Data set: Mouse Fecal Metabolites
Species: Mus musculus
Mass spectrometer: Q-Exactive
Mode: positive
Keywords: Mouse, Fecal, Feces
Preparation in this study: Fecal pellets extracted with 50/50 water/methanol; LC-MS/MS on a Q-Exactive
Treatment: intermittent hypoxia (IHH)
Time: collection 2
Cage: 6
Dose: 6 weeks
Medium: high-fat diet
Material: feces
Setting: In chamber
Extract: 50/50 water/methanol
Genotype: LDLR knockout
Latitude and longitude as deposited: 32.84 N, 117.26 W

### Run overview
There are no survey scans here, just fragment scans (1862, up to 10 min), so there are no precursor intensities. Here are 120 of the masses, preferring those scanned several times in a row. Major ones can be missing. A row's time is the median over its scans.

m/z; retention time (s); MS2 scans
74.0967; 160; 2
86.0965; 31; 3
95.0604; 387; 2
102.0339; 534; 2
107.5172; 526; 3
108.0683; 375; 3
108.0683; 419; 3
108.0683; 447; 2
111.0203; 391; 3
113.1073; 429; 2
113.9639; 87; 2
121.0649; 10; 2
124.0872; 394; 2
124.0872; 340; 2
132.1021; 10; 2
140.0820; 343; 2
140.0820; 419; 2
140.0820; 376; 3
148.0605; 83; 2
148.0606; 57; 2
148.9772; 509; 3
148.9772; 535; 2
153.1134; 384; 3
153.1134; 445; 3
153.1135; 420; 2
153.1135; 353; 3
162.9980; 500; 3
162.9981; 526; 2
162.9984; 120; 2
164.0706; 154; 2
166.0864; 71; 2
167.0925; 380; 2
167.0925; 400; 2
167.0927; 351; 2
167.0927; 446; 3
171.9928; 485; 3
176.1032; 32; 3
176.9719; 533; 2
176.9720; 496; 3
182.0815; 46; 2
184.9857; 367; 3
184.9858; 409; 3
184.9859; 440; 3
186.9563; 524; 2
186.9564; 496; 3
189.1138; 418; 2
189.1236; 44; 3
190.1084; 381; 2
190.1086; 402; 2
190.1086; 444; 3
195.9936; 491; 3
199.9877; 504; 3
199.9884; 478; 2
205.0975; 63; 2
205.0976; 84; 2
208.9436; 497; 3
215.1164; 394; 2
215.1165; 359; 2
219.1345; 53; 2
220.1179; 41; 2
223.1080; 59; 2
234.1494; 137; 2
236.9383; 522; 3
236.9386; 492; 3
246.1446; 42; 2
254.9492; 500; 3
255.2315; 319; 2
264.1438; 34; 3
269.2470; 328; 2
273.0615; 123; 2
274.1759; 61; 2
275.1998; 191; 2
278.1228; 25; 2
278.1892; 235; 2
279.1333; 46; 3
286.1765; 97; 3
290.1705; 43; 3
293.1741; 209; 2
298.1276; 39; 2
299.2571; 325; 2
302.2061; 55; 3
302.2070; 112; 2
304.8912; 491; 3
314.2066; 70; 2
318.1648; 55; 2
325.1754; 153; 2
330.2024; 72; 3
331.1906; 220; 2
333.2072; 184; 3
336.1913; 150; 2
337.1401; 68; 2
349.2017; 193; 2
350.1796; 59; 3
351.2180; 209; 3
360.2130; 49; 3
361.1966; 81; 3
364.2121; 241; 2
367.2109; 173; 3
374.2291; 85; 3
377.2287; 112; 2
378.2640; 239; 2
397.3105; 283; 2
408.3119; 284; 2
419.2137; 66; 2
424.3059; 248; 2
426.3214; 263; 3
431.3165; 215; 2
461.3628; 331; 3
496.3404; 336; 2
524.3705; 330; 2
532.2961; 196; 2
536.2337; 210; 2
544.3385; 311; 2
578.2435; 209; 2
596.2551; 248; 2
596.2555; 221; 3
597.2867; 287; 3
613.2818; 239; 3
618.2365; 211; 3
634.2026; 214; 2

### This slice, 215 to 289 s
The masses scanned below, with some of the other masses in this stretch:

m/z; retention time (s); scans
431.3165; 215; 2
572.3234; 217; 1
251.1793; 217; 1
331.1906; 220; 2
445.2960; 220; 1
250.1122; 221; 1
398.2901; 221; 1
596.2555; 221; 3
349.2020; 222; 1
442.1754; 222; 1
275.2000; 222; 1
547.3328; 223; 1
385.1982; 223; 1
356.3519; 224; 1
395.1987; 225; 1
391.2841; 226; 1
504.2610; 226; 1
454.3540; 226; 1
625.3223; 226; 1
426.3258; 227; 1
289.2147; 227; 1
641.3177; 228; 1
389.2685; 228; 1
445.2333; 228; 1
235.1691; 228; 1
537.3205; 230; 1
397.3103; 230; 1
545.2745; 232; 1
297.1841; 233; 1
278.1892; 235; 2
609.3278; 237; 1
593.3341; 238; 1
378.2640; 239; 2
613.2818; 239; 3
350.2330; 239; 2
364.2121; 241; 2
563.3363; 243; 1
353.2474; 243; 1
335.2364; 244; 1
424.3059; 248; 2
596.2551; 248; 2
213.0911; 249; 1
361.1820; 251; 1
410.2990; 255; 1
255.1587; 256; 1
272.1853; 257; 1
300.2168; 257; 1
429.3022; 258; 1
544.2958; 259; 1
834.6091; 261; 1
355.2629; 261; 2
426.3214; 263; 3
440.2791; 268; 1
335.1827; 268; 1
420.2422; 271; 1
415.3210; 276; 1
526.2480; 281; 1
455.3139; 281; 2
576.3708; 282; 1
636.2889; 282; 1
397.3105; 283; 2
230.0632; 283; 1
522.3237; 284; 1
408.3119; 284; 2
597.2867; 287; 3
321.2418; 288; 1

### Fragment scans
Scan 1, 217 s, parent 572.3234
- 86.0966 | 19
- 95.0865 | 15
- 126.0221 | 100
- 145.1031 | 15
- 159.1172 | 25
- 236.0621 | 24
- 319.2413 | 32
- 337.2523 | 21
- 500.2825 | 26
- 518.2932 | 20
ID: Ion C29H50NO8S+, likely [M+H]+ of C29H49NO8S; structure open. Estimated probability 0.73. Likely class: Steroids and steroid derivatives.
Peak assignments: 86.0966: C5H12N+ | 95.0865: C7H11+ | 126.0221: C2H8NO3S+ | 159.1172: C12H15+ | 500.2825: C29H42NO4S+ | 518.2932: C29H44NO5S+ loss of 3 H2O

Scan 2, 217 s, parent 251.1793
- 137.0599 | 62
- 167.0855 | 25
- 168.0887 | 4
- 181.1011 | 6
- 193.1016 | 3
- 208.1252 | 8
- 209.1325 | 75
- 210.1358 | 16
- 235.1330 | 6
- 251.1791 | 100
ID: Losses from the precursor: C3H6 to 209.1325. Formula candidates: C11H27N2O2S+, score 0.22.

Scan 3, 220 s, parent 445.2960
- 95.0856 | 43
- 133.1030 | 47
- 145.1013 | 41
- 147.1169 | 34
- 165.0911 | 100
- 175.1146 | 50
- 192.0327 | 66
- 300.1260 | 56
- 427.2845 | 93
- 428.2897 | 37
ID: The ion is C27H41O5+.

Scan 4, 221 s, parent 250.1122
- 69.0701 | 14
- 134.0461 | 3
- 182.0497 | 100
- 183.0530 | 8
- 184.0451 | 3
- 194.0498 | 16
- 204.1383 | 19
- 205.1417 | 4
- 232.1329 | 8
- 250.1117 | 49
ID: Tentatively N-(3-methylbut-2-enyl)-2-methylsulfanyl-7H-purin-6-amine, CSc1nc(NCC=C(C)C)c2[nH]cnc2n1 (C11H15N5S, [M+H]+). Estimated probability 0.69.
Peak assignments: 69.0701: C5H9+ | 182.0497: C6H8N5S+ loss of C5H8 | 194.0498: C7H8N5S+ loss of C4H8 | 204.1383: C11H16N4+• | 250.1117: C11H16N5S+ precursor
Possible structures for C11H15N5S [M+H]+ (probability): N-(3-methylbut-2-enyl)-2-methylsulfanyl-7H-purin-6-amine, CSc1nc(NCC=C(C)C)c2[nH]cnc2n1 (0.69) | something else (0.31)

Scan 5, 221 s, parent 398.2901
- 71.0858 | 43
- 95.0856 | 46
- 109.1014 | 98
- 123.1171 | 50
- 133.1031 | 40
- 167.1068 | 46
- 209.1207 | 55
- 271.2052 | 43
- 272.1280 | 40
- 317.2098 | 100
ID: Ion formula probably C22H40NO5+. Estimated probability 0.78.
Peak assignments: 71.0858: C5H11+ | 95.0856: C7H11+ | 109.1014: C8H13+ | 123.1171: C9H15+ | 167.1068: C10H15O2+ | 209.1207: C15H15N+• | 271.2052: C19H27O+ | 317.2098: C20H29O3+

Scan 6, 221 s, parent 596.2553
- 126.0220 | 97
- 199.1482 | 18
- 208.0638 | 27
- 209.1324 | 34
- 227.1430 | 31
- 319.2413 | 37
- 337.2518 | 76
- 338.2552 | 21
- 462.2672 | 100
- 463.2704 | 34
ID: [M+H]+ of C26H45NO10S2; a weak lead is 3-Sulfocholyltaurine, CC(CCC(=O)NCCS(=O)(=O)O)C1CCC2C3C(O)CC4CC(OS(=O)(=O)O)CCC4(C)C3CC(O)C12C or something close to it. Estimated probability 0.52.
Peak assignments: 126.0220: C2H8NO3S+ | 199.1482: C15H19+ | 208.0638: C7H14NO4S+ | 209.1324: C16H17+ | 227.1430: C16H19O+ | 319.2413: C24H31+ | 337.2518: C24H33O+ | 462.2672: C22H40NO9+
Possible structures for C26H45NO10S2 [M+H]+ (probability): 3-Sulfocholyltaurine, CC(CCC(=O)NCCS(=O)(=O)O)C1CCC2C3C(O)CC4CC(OS(=O)(=O)O)CCC4(C)C3CC(O)C12C (0.40) | CC(CCC(=O)NCCS(=O)(=O)O)C1CCC2C3C(OS(=O)(=O)O)CC4CC(O)CCC4(C)C3CC(O)C12C (0.13) | CC(CCC(=O)NCCS(=O)(=O)O)C1CCC2C3C(OS(=O)(=O)O)C(O)C4CC(O)CCC4(C)C3CCC12C (0.06) | something else (0.41)

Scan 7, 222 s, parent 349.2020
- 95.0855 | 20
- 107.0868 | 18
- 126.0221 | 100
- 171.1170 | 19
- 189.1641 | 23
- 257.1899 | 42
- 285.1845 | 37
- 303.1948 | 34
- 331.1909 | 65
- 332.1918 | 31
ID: Ion C20H29O5+, likely [M+H]+ of C20H28O5; structure open. Estimated probability 0.88.
Peak assignments: 95.0855: C7H11+ | 171.1170: C13H15+ | 189.1641: C14H21+ | 257.1899: C18H25O+ loss of C2H4O4 | 285.1845: C19H25O2+ loss of CH2O2 + H2O | 303.1948: C19H27O3+ loss of CH2O2 | 331.1909: C20H27O4+ loss of H2O

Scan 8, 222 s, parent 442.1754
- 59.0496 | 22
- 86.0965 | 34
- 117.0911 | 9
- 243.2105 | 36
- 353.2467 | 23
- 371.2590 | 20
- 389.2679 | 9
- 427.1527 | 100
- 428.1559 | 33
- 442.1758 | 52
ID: Low-mass fragments fit 86.0965 C5H12N+, 59.0496 C3H7O+.

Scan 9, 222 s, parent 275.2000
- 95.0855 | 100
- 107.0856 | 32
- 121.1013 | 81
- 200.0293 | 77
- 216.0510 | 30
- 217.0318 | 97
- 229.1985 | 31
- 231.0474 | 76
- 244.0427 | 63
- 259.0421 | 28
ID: Ion formula probably C18H27O2+. Some main peaks are unassigned, so the spectrum may be mixed.

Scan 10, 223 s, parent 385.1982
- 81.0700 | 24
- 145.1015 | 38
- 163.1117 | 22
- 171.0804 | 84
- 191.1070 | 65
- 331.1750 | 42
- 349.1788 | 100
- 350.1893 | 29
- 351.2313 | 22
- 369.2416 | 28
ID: Ion formula probably C23H29O5+. Estimated probability 0.90.
Peak assignments: 81.0700: C6H9+ | 145.1015: C11H13+ | 163.1117: C11H15O+ | 171.0804: C12H11O+ | 191.1070: C12H15O2+ | 349.1788: C23H25O3+ loss of 2 H2O | 350.1893: C23H26O3+•

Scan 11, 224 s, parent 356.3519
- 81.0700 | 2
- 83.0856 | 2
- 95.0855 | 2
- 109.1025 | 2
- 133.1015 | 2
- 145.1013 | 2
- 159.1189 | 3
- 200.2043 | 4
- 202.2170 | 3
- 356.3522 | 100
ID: Ion formula probably C22H46NO2+. This scan alone may not settle the call. Estimated probability 0.68.
Peak assignments: 81.0700: C6H9+ | 83.0856: C6H11+ | 95.0855: C7H11+ | 133.1015: C10H13+ | 202.2170: C12H28NO+ | 356.3522: C22H46NO2+ precursor

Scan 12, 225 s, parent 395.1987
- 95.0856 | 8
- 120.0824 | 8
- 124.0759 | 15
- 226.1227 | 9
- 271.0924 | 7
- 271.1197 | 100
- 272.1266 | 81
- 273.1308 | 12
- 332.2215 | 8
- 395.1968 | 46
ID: Ion formula probably C23H27N2O4+. Estimated probability 0.81.
Peak assignments: 95.0856: C7H11+ | 124.0759: C7H10NO+ | 226.1227: C15H16NO+ | 271.1197: C16H17NO3+• | 272.1266: C16H18NO3+ | 395.1968: C23H27N2O4+ precursor

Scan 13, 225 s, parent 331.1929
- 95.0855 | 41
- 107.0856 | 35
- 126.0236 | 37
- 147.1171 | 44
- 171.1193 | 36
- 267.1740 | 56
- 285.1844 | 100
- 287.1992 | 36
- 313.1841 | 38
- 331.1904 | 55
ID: Appears at about the same time as scan 7, and the two masses fit one molecule, C20H28O5, as [M+H]+ there and [M+H-H2O]+ here. The ion is then C20H27O4+.
Peak assignments: 95.0855: C7H11+ | 107.0856: C8H11+ | 147.1171: C11H15+ | 267.1740: C19H23O+ loss of CH2O2 + H2O | 285.1844: C19H25O2+ loss of CH2O2 | 287.1992: C19H27O2+ loss of CO2 | 331.1904: C20H27O4+ precursor

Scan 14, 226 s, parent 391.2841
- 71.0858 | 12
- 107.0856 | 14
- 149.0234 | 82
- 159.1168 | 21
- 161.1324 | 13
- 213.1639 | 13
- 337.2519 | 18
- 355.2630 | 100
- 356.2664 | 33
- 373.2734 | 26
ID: Ion C24H39O4+, likely [M+H-H2O]+ of C24H40O5; structure open. Estimated probability 0.81. Likely class: Steroids and steroid derivatives.
Peak assignments: 71.0858: C5H11+ | 107.0856: C8H11+ | 149.0234: C8H5O3+ | 159.1168: C12H15+ | 161.1324: C12H17+ | 213.1639: C16H21+ | 337.2519: C24H33O+ loss of 3 H2O | 355.2630: C24H35O2+ loss of 2 H2O | 373.2734: C24H37O3+ loss of H2O
Possible structures (probability): 3alpha,12beta-Dihydroxy-5beta-chol-9(11)-en-24-oic Acid, CC(CCC(=O)O)C1CCC2C3CCC4CC(O)CCC4(C)C3=CC(O)C12C as [M+H]+ (0.14) | 3beta-Hydroxy-11-oxo-5beta-cholan-24-oic Acid, CC(CCC(=O)O)C1CCC2C3CCC4CC(O)CCC4(C)C3C(=O)CC12C as [M+H]+ (0.04) | CC(CCC(=O)O)C1CCC2C3C(O)CC4CC(O)CCC4(C)C3C(O)CC12C as [M+H-H2O]+ (0.04) | cholic acid, CC(CCC(=O)O)C1CCC2C3C(O)CC4CC(O)CCC4(C)C3CC(O)C12C as [M+H-H2O]+ (0.03) | something else (0.75)

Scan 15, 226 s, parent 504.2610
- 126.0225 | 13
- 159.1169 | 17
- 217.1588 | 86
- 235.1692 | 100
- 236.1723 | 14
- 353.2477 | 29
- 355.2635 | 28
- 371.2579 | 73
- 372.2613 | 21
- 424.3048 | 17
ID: Ion formula probably C24H42NO8S+. Estimated probability 0.74. Likely class: Steroids and steroid derivatives.
Peak assignments: 159.1169: C12H15+ | 217.1588: C15H21O+ | 235.1692: C15H23O2+ | 424.3048: C24H42NO5+ loss of SO3
Possible structures for C24H38O8S [M+NH4]+ (probability): CC(CCC(=O)O)C1CCC2C3C(OS(=O)(=O)O)CC4CC(=O)CCC4(C)C3CC(O)C12C (0.19) | something else (0.81)

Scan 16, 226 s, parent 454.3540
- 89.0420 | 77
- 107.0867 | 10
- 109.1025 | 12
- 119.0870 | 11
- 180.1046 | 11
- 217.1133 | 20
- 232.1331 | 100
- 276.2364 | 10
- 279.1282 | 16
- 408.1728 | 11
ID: Ion formula probably C26H48NO5+. This scan alone may not settle the call. Some main peaks are unassigned, so the spectrum may be mixed.

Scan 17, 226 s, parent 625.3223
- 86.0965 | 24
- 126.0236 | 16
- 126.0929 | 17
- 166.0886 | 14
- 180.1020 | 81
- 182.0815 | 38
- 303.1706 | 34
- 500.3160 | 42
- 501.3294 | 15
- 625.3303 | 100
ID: Low-mass fragments fit 86.0965 C5H12N+.

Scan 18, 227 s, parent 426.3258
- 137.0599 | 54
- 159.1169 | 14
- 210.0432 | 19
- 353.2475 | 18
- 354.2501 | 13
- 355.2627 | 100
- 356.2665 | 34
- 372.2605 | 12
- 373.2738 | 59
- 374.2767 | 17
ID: Low-mass fragments fit 159.1169 C12H15+.

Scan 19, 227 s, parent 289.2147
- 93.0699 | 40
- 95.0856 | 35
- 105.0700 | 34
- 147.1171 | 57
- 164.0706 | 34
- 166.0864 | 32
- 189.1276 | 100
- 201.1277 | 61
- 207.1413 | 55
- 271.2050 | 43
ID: The ion is C19H29O2+. This scan alone may not settle the call. Estimated probability 0.92.
Peak assignments: 93.0699: C7H9+ | 95.0856: C7H11+ | 105.0700: C8H9+ | 147.1171: C11H15+ | 189.1276: C13H17O+ | 201.1277: C14H17O+ loss of C5H12O | 271.2050: C19H27O+ loss of H2O

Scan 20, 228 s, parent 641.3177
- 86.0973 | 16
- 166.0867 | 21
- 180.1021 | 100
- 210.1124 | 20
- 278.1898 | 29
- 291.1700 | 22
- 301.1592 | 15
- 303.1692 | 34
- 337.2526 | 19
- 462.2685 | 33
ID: Low-mass fragments fit 86.0973 C5H12N+.

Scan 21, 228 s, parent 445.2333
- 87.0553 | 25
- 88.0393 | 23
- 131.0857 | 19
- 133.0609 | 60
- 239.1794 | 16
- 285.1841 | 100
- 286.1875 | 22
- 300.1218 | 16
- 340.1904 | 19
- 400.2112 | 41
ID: Ion C24H33N2O6+, likely [M+H]+ of C24H32N2O6; structure open. Estimated probability 0.76.
Peak assignments: 87.0553: C3H7N2O+ | 88.0393: C3H6NO2+ | 131.0857: C10H11+ | 133.0609: C4H9N2O3+ | 239.1794: C18H23+ | 285.1841: C19H25O2+ | 300.1218: C17H18NO4+ | 340.1904: C21H26NO3+ | 400.2112: C23H30NO5+ loss of CH3NO

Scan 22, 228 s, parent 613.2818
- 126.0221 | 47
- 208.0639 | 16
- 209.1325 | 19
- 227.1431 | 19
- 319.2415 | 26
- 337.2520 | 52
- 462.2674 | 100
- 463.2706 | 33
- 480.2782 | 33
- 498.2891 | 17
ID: [M+NH4]+ of C26H45NO10S2; a weak lead is 3-Sulfocholyltaurine, CC(CCC(=O)NCCS(=O)(=O)O)C1CCC2C3C(O)CC4CC(OS(=O)(=O)O)CCC4(C)C3CC(O)C12C or something close to it. Estimated probability 0.52. Likely class: Steroids and steroid derivatives.
Peak assignments: 126.0221: C2H8NO3S+ | 208.0639: C7H14NO4S+ | 227.1431: C16H19O+ | 462.2674: C22H40NO9+ | 498.2891: C23H48NO6S2+
Possible structures for C26H45NO10S2 [M+NH4]+ (probability): 3-Sulfocholyltaurine, CC(CCC(=O)NCCS(=O)(=O)O)C1CCC2C3C(O)CC4CC(OS(=O)(=O)O)CCC4(C)C3CC(O)C12C (0.28) | CC(CCC(=O)NCCS(=O)(=O)O)C1CCC2C3C(OS(=O)(=O)O)CC4CC(O)CCC4(C)C3CC(O)C12C (0.14) | CC(CCC(=O)NCCS(=O)(=O)O)C1CCC2C3C(O)CC4CC(O)CCC4(C)C3CC(OS(=O)(=O)O)C12C (in silico) (0.03) | something else (0.55)

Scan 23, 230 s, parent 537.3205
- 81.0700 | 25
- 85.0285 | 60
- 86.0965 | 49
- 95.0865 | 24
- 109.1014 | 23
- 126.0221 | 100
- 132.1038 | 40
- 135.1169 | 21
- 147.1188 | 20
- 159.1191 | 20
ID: Ion C25H49N2O8S+, likely [M+H]+ of C25H48N2O8S; structure open. This scan alone may not settle the call. Estimated probability 0.85.
Peak assignments: 81.0700: C6H9+ | 85.0285: C4H5O2+ | 86.0965: C5H12N+ | 95.0865: C7H11+ | 109.1014: C8H13+ | 126.0221: C2H8NO3S+ | 135.1169: C10H15+
Possible structures for C25H48N2O8S [M+H]+ (probability): C[N+](C)(C)CC(CC(=O)[O-])OC(=O)CCCCCCCCCCCCCCC(=O)NCCS(=O)(=O)O (in silico) (0.17) | something else (0.83)

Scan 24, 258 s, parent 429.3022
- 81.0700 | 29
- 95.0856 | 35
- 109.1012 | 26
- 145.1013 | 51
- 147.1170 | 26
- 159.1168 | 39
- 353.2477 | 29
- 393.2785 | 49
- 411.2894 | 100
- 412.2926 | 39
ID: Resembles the [M+H-H2O]+ spectrum of Gitoxigenin (CC12CCC(O)CC1CCC1C2CCC2(C)C(C3=CC(=O)OC3)C(O)CC12O, m/z 373.2373); the precursor differs by +C4H8. Ion formula C27H41O4+. The scaffold is a hypothesis.
Peak assignments: 81.0700: C6H9+ | 95.0856: C7H11+ | 109.1012: C8H13+ | 145.1013: C11H13+ | 147.1170: C11H15+ | 159.1168: C12H15+ | 393.2785: C27H37O2+ loss of 2 H2O | 411.2894: C27H39O3+ loss of H2O

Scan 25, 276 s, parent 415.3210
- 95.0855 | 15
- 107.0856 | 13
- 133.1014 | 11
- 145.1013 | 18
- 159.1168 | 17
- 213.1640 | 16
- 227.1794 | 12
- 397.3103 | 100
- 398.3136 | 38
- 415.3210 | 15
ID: [M+H-2H2O]+ of trihydroxycholestanoic acid (C27H46O5); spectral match. CC(CCCC(C)C1CCC2C3C(O)CC4CC(O)CCC4(C)C3CC(O)C12C)C(=O)O.
Peak assignments: 95.0855: C7H11+ | 107.0856: C8H11+ | 133.1014: C10H13+ | 145.1013: C11H13+ | 159.1168: C12H15+ | 213.1640: C16H21+ | 227.1794: C17H23+ | 397.3103: C27H41O2+ loss of H2O | 415.3210: C27H43O3+ precursor

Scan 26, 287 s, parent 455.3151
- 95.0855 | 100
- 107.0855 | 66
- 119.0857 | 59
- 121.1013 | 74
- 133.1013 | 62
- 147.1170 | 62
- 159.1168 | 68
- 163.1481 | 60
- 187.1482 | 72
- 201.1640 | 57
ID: Level 3: related to the [M+H-H2O]+ ion of terpestacin, CC1=CCC2(C)C(=O)C(O)=C(C(C)CO)C2CC=C(C)C(O)CCC(C)=CCC1, with +C4H6O (+70.0419 Da). That gives C29H43O4+. The formula is firmer than the structure.
Peak assignments: 95.0855: C7H11+ | 107.0855: C8H11+ | 119.0857: C9H11+ | 121.1013: C9H13+ | 133.1013: C10H13+ | 147.1170: C11H15+ | 159.1168: C12H15+ | 163.1481: C12H19+ | 187.1482: C14H19+ | 201.1640: C15H21+

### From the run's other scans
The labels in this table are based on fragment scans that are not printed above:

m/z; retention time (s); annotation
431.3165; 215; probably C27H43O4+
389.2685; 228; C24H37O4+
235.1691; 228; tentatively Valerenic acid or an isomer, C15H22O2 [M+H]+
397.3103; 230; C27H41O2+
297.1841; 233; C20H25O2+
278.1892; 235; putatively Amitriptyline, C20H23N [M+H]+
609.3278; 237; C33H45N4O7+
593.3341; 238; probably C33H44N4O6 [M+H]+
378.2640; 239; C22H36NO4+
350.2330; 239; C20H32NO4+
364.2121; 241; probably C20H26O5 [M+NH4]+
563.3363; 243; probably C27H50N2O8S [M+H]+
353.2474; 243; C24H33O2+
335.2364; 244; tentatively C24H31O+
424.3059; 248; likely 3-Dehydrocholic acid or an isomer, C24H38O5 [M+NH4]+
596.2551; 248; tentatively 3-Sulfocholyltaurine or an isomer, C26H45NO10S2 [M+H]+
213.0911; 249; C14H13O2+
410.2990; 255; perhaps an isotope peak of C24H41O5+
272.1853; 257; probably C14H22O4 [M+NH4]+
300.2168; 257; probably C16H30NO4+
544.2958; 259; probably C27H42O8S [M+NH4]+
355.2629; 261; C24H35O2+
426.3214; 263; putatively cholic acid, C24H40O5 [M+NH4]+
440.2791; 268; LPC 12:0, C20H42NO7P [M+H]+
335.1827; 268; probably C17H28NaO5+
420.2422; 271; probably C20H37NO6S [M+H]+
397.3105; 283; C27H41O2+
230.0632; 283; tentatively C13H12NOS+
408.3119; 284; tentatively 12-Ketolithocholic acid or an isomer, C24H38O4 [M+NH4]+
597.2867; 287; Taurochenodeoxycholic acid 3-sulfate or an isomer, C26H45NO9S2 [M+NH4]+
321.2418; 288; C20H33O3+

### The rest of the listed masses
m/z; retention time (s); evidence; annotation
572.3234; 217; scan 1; probably C29H49NO8S [M+H]+
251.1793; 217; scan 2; unassigned
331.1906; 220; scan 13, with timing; probably [M+H-H2O]+ of the molecule that gives 349.2020 (C20H28O5)
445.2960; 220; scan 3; probably C27H41O5+
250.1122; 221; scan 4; tentatively N-(3-methylbut-2-enyl)-2-methylsulfanyl-7H-purin-6-amine, C11H15N5S [M+H]+
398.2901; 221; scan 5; tentatively C22H40NO5+
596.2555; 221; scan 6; tentatively 3-Sulfocholyltaurine or an isomer, C26H45NO10S2 [M+H]+
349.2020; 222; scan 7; probably C20H28O5 [M+H]+
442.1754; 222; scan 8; unassigned
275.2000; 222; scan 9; tentatively C18H27O2+ (the spectrum may be mixed)
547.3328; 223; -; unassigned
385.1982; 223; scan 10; tentatively C23H29O5+
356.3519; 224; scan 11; tentatively C22H46NO2+
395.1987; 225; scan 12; tentatively C23H27N2O4+
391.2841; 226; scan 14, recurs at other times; probably C24H40O5 [M+H-H2O]+ (perhaps background, or a peak's tail)
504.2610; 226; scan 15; tentatively C24H42NO8S+
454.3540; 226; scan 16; tentatively C26H48NO5+ (the spectrum may be mixed)
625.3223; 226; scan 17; unassigned
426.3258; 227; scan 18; unassigned
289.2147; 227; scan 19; probably C19H29O2+
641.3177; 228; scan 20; unassigned
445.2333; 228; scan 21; probably C24H32N2O6 [M+H]+
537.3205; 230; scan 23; probably C25H48N2O8S [M+H]+
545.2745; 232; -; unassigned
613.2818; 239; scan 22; tentatively 3-Sulfocholyltaurine or an isomer, C26H45NO10S2 [M+NH4]+
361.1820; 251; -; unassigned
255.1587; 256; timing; probably [M+H]+ of the molecule that gives 272.1853 (C14H22O4)
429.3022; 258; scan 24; C27H41O4+
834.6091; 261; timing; probably [2M+NH4]+ of the molecule that gives 426.3214 (putatively cholic acid)
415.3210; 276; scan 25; putatively trihydroxycholestanoic acid, C27H46O5 [M+H-2H2O]+
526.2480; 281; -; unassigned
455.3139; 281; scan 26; C29H43O4+
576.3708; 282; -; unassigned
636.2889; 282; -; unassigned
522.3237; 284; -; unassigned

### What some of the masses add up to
- At 222 s, 2 masses probably come from one molecule, C20H28O5: 349.2020 [M+H]+ and 331.1906 [M+H-H2O]+.
- At 257 s, 2 masses probably come from one molecule, C14H22O4: 272.1853 [M+NH4]+ and 255.1587 [M+H]+.
- At 263 s, 2 masses probably come from one molecule, putatively cholic acid (C24H40O5): 426.3214 [M+NH4]+ and 834.6091 [2M+NH4]+.